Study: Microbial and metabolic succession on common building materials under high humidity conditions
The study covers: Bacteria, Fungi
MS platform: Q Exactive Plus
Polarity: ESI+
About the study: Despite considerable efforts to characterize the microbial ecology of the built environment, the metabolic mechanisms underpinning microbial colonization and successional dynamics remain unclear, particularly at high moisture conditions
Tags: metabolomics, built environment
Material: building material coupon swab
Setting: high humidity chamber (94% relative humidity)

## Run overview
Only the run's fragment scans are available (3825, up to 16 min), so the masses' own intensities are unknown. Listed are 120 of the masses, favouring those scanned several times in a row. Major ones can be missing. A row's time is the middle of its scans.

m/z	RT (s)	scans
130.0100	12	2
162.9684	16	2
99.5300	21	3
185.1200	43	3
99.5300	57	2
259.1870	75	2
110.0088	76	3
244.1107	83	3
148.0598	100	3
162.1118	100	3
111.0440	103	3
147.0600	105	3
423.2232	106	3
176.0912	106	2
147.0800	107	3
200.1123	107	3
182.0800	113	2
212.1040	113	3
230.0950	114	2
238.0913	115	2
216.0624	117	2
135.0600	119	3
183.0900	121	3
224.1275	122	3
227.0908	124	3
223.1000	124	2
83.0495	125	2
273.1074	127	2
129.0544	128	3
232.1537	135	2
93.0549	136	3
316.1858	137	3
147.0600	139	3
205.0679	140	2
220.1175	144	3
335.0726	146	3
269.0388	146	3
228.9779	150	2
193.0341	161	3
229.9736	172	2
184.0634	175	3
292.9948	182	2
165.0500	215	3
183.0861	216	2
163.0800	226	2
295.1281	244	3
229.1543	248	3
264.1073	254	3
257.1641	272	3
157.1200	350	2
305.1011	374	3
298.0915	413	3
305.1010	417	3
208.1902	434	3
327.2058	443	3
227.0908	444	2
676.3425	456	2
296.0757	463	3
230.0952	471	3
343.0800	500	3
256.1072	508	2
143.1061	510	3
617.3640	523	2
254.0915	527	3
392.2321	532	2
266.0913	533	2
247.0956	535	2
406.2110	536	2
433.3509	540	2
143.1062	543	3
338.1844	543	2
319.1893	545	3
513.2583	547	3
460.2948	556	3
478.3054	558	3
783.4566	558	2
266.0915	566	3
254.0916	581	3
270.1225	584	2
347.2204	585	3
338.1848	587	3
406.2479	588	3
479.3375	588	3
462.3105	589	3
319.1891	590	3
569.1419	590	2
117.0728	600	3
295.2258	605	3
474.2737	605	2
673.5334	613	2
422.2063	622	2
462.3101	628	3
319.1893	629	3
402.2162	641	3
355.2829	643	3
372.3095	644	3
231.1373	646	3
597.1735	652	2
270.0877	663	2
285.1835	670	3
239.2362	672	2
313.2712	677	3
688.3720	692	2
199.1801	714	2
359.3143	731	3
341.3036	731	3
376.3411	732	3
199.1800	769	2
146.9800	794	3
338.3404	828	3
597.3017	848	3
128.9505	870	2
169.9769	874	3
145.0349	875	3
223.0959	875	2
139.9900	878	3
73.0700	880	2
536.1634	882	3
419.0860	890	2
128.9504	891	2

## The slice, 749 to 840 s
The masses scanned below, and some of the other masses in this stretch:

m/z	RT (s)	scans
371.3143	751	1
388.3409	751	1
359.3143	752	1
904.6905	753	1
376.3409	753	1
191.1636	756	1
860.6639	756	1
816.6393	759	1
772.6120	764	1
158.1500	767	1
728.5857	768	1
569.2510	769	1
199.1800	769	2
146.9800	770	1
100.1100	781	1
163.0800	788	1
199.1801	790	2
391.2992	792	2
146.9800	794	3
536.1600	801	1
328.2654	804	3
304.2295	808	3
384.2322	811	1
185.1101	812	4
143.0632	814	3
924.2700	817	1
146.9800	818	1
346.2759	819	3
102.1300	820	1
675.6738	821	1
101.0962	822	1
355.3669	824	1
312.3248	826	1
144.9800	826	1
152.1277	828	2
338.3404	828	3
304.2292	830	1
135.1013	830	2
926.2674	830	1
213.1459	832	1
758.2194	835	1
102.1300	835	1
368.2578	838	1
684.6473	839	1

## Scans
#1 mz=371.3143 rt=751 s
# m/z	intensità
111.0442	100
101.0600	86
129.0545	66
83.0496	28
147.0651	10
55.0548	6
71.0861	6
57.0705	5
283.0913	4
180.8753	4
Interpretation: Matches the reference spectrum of Di(2-ethylhexyl) adipate. Formula C22H42O4, ion [M+H]+, structure CCCCC(CC)COC(=O)CCCCC(=O)OCC(CC)CCCC.
Assigned peaks:
- m/z 55.0548 C4H7+
- m/z 57.0705 C4H9+ from *CCCC
- m/z 71.0861 C5H11+
- m/z 83.0496 C5H7O+
- m/z 101.0600 C5H9O2+
- m/z 111.0442 C6H7O2+
- m/z 129.0545 C6H9O3+
- m/z 147.0651 C6H11O4+

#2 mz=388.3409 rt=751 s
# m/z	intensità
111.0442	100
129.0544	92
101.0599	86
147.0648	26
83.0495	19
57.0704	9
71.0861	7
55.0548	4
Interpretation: Comes out with scan 1, and together they fit one molecule, C22H42O4, as [M+H]+ there and [M+NH4]+ here. That would make the ion C22H46NO4+.
Assigned peaks:
- m/z 55.0548 C4H7+
- m/z 57.0704 C4H9+
- m/z 71.0861 C5H11+
- m/z 83.0495 C5H7O+
- m/z 101.0599 C5H9O2+
- m/z 111.0442 C6H7O2+
- m/z 129.0544 C6H9O3+
- m/z 147.0648 C6H11O4+

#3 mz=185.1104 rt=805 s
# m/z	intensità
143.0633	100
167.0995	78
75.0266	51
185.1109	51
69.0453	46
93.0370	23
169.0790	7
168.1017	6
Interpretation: Neutral losses: H2O to 167.0995, C3H6 to 143.0633. Low-mass fragments fit 69.0453 C3H5N2+. No formula scored well. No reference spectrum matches.

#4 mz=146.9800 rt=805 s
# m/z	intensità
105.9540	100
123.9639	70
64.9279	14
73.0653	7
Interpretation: Likely inorganic or metal-containing ion. (p = 0.80)

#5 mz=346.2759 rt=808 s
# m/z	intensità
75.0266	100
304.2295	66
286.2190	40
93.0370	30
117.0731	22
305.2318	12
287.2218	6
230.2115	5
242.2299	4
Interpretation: Neutral losses: C3H6 to 304.2295. Ranked ion formulas (unconfirmed): C19H40NO2S+, score 0.21. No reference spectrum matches.

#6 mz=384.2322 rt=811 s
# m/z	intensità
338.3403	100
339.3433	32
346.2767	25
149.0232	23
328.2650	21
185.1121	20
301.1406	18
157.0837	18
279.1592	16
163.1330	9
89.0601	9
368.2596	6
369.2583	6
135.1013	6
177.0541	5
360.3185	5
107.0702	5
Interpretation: Low-mass fragments fit 163.1330 C8H19O3+, 135.1013 C6H15O3+, 107.0702 C4H11O3+, 89.0601 C4H9O2+. No formula scored well. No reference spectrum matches.

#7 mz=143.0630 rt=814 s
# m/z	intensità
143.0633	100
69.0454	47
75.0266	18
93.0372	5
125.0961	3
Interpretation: Likely formula C6H10N2S ([M+H]+, ion C6H11N2S+). A better scan would help confirm this. (p = 0.74).
Assigned peaks:
- m/z 69.0454 C3H5N2+ (loss of C3H6S)
- m/z 75.0266 C3H7S+ (loss of C3H4N2)
- m/z 143.0633 C6H11N2S+ precursor
Structure candidates for C6H10N2S [M+H]+, most likely first:
- 3-imidazol-1-ylpropane-1-thiol, SCCCn1ccnc1, p=0.39
- something else, p=0.61

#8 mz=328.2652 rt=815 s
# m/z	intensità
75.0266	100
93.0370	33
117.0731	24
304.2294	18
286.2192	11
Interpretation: Neutral losses: C3H6 to 286.2192. Ranked ion formulas (unconfirmed): C19H38NOS+, score 0.43. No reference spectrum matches.

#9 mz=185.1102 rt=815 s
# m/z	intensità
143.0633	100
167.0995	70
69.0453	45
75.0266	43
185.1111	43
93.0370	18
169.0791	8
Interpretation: Neutral losses: H2O to 167.0995, C3H6 to 143.0633. Low-mass fragments fit 69.0453 C3H5N2+. No formula scored well. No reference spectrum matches.

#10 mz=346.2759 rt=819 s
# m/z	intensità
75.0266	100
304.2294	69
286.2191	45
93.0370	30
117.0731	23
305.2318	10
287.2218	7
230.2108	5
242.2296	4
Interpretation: Neutral losses: C3H6 to 304.2294. Ranked ion formulas (unconfirmed): C19H40NO2S+, score 0.17. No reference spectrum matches.

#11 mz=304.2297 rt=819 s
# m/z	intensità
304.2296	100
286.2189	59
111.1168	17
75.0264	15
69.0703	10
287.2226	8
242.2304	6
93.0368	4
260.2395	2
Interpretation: Neutral losses: H2O to 286.2189. Ranked ion formulas (unconfirmed): C16H34NO2S+, score 0.52. Top candidate: [M+H]+ of C16H33NO2S. Under C16H34NO2S+: fragments: 286.2189 C16H32NOS+, 260.2395 C15H34NS+, 111.1168 C8H15+, 93.0368 C3H9OS+, 75.0264 C3H7S+, 69.0703 C5H9+. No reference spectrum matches.

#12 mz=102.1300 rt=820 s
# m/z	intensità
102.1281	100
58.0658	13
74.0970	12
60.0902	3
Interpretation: Likely formula C6H15N ([M+H]+, ion C6H16N+). (p = 0.90). Likely class: Organonitrogen compounds.
Assigned peaks:
- m/z 58.0658 C3H8N+ (loss of C3H8)
- m/z 74.0970 C4H12N+ (loss of C2H4)
- m/z 102.1281 C6H16N+ precursor
Structure candidates for C6H15N [M+H]+, most likely first:
- Triethylamine, CCN(CC)CC, p=0.14
- hexylamine, CCCCCCN, p=0.11
- something else, p=0.75

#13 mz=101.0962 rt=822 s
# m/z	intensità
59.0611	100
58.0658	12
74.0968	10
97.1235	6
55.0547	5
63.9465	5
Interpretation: Best ion formula, uncertain: C6H13O+. A better scan would help confirm this. Much of the strong signal is not assigned to this ion.

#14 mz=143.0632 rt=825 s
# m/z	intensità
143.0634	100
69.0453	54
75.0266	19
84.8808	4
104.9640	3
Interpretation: Likely formula C6H10N2S ([M+H]+, ion C6H11N2S+). (p = 0.90).
Assigned peaks:
- m/z 69.0453 C3H5N2+ (loss of C3H6S)
- m/z 75.0266 C3H7S+ (loss of C3H4N2)
- m/z 143.0634 C6H11N2S+ precursor
Structure candidates for C6H10N2S [M+H]+, most likely first:
- 3-imidazol-1-ylpropane-1-thiol, SCCCn1ccnc1, p=0.26
- 2-pyrazol-1-ylpropane-2-thiol, CC(C)(S)n1cccn1, p=0.06
- 1-imidazol-1-ylpropane-2-thiol, CC(S)Cn1ccnc1, p=0.05
- something else, p=0.63

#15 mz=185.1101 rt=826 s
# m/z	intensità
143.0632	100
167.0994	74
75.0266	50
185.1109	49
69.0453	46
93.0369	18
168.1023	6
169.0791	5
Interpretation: Neutral losses: H2O to 167.0994, C3H6 to 143.0632. Low-mass fragments fit 69.0453 C3H5N2+. No formula scored well. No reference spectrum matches.

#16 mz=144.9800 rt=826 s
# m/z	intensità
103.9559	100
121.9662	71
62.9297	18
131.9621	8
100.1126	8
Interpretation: Likely inorganic or metal-containing ion. (p = 0.80)

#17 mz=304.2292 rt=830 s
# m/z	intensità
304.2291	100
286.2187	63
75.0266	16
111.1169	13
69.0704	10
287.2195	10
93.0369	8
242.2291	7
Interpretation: Neutral losses: H2O to 286.2187. Ranked ion formulas (unconfirmed): C16H34NO2S+, score 0.57. Top candidate: [M+H]+ of C16H33NO2S. Under C16H34NO2S+: fragment formulas: 286.2187 C16H32NOS+, 111.1169 C8H15+, 93.0369 C3H9OS+, 75.0266 C3H7S+, 69.0704 C5H9+. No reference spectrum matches.

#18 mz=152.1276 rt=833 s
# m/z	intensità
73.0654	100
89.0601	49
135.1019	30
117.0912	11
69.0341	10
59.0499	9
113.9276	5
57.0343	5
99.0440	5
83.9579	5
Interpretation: [M+NH4]+ of C6H14O3, probably 2-(2-Ethoxyethoxy)ethanol, CCOCCOCCO. (p = 0.80). Likely class: Organooxygen compounds.
Assigned peaks:
- m/z 57.0343 C3H5O+
- m/z 59.0499 C3H7O+
- m/z 69.0341 C4H5O+
- m/z 73.0654 C4H9O+ from *CCOCC
- m/z 89.0601 C4H9O2+
- m/z 117.0912 C6H13O2+ (loss of H2O + NH3)
- m/z 135.1019 C6H15O3+ (loss of NH3)
Structure candidates for C6H14O3 [M+NH4]+, most likely first:
- 2-(2-Ethoxyethoxy)ethanol, CCOCCOCCO, p=0.80
- something else, p=0.20

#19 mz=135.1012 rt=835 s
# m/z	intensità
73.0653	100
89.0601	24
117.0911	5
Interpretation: [M+H]+ of C6H14O3, probably 2-(2-Ethoxyethoxy)ethanol, CCOCCOCCO. (p = 0.80).
Assigned peaks:
- m/z 73.0653 C4H9O+ from *CCOCC
- m/z 89.0601 C4H9O2+ (loss of C2H6O)
- m/z 117.0911 C6H13O2+ (loss of H2O)
Structure candidates for C6H14O3 [M+H]+, most likely first:
- 2-(2-Ethoxyethoxy)ethanol, CCOCCOCCO, p=0.80
- something else, p=0.20

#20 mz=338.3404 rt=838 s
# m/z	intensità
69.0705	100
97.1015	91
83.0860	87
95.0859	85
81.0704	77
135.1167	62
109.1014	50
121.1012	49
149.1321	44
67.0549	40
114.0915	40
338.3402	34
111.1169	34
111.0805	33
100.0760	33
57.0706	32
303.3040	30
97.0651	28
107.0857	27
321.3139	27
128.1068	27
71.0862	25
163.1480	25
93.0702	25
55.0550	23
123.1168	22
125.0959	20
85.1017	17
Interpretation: Likely formula C22H43NO ([M+H]+, ion C22H44NO+). (p = 0.96). Likely class: Fatty Acyls.
Assigned peaks:
- m/z 55.0550 C4H7+
- m/z 57.0706 C4H9+
- m/z 67.0549 C5H7+
- m/z 69.0705 C5H9+
- m/z 71.0862 C5H11+
- m/z 81.0704 C6H9+
- m/z 83.0860 C6H11+
- m/z 85.1017 C6H13+
- m/z 93.0702 C7H9+
- m/z 95.0859 C7H11+
- m/z 97.0651 C6H9O+
- m/z 97.1015 C7H13+
- m/z 100.0760 C5H10NO+
- m/z 107.0857 C8H11+
- m/z 109.1014 C8H13+
- m/z 111.0805 C7H11O+
- m/z 111.1169 C8H15+
- m/z 114.0915 C6H12NO+
- m/z 121.1012 C9H13+
- m/z 123.1168 C9H15+
- m/z 125.0959 C8H13O+
- m/z 128.1068 C7H14NO+
- m/z 135.1167 C10H15+
- m/z 149.1321 C11H17+
- m/z 163.1480 C12H19+
- m/z 303.3040 C22H39+ (loss of H2O + NH3)
- m/z 321.3139 C22H41O+ (loss of NH3)
- m/z 338.3402 C22H44NO+ precursor

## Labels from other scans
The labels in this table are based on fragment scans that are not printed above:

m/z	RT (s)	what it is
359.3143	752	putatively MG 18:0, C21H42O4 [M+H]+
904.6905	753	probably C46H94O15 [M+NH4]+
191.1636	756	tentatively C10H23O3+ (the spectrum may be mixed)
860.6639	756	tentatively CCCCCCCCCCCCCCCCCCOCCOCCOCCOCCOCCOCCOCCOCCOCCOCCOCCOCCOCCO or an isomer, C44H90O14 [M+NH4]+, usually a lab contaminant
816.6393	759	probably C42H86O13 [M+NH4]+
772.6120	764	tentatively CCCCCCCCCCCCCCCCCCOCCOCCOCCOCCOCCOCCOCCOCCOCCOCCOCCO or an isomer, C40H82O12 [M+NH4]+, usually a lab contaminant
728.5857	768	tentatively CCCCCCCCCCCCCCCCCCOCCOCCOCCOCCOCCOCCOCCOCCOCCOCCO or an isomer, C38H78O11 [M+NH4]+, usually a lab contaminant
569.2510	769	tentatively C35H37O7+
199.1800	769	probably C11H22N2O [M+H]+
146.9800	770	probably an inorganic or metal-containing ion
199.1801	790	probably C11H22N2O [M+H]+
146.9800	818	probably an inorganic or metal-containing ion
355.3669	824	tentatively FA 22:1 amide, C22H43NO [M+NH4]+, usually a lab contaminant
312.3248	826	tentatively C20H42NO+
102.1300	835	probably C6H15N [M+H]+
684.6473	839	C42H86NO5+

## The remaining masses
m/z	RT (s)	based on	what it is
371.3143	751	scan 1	putatively Di(2-ethylhexyl) adipate, C22H42O4 [M+H]+, usually a lab contaminant
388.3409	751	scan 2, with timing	probably [M+NH4]+ of the molecule that gives 371.3143 (putatively Di(2-ethylhexyl) adipate), usually a lab contaminant
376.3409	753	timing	probably [M+NH4]+ of the molecule that gives 359.3143 (putatively MG 18:0)
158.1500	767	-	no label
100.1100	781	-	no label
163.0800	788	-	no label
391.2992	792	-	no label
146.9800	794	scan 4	probably an inorganic or metal-containing ion
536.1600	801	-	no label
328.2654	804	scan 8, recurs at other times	no label (perhaps background, or a peak's tail)
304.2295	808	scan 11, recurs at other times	no label (perhaps background, or a peak's tail)
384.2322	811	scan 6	no label
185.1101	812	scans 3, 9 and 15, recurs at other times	no label (perhaps background, or a peak's tail)
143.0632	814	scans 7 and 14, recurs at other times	probably C6H10N2S [M+H]+ (perhaps background, or a peak's tail)
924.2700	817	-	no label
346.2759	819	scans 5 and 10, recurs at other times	no label (perhaps background, or a peak's tail)
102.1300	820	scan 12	probably C6H15N [M+H]+
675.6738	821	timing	probably [2M+H]+ of the molecule that gives 355.3669 (tentatively FA 22:1 amide), usually a lab contaminant
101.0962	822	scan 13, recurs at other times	tentatively C6H13O+ (the spectrum may be mixed) (perhaps background, or a peak's tail)
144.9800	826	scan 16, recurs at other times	probably an inorganic or metal-containing ion (perhaps background, or a peak's tail)
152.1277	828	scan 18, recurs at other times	likely 2-(2-Ethoxyethoxy)ethanol, C6H14O3 [M+NH4]+, usually a lab contaminant (perhaps background, or a peak's tail)
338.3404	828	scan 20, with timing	probably [M+H]+ of the molecule that gives 355.3669 (tentatively FA 22:1 amide), usually a lab contaminant
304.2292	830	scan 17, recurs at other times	no label (perhaps background, or a peak's tail)
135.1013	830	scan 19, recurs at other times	likely 2-(2-Ethoxyethoxy)ethanol, C6H14O3 [M+H]+, usually a lab contaminant (perhaps background, or a peak's tail)
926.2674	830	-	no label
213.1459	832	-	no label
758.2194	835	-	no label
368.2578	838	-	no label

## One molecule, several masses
- At 751 s, 2 masses probably come from one molecule, putatively Di(2-ethylhexyl) adipate (C22H42O4), usually a lab contaminant: 371.3143 [M+H]+ and 388.3409 [M+NH4]+.
- At 752 s, 2 masses probably come from one molecule, putatively MG 18:0 (C21H42O4): 359.3143 [M+H]+ and 376.3409 [M+NH4]+.
- At 824 s, 3 masses probably come from one molecule, tentatively FA 22:1 amide (C22H43NO), usually a lab contaminant: 355.3669 [M+NH4]+, 338.3404 [M+H]+ and 675.6738 [2M+H]+.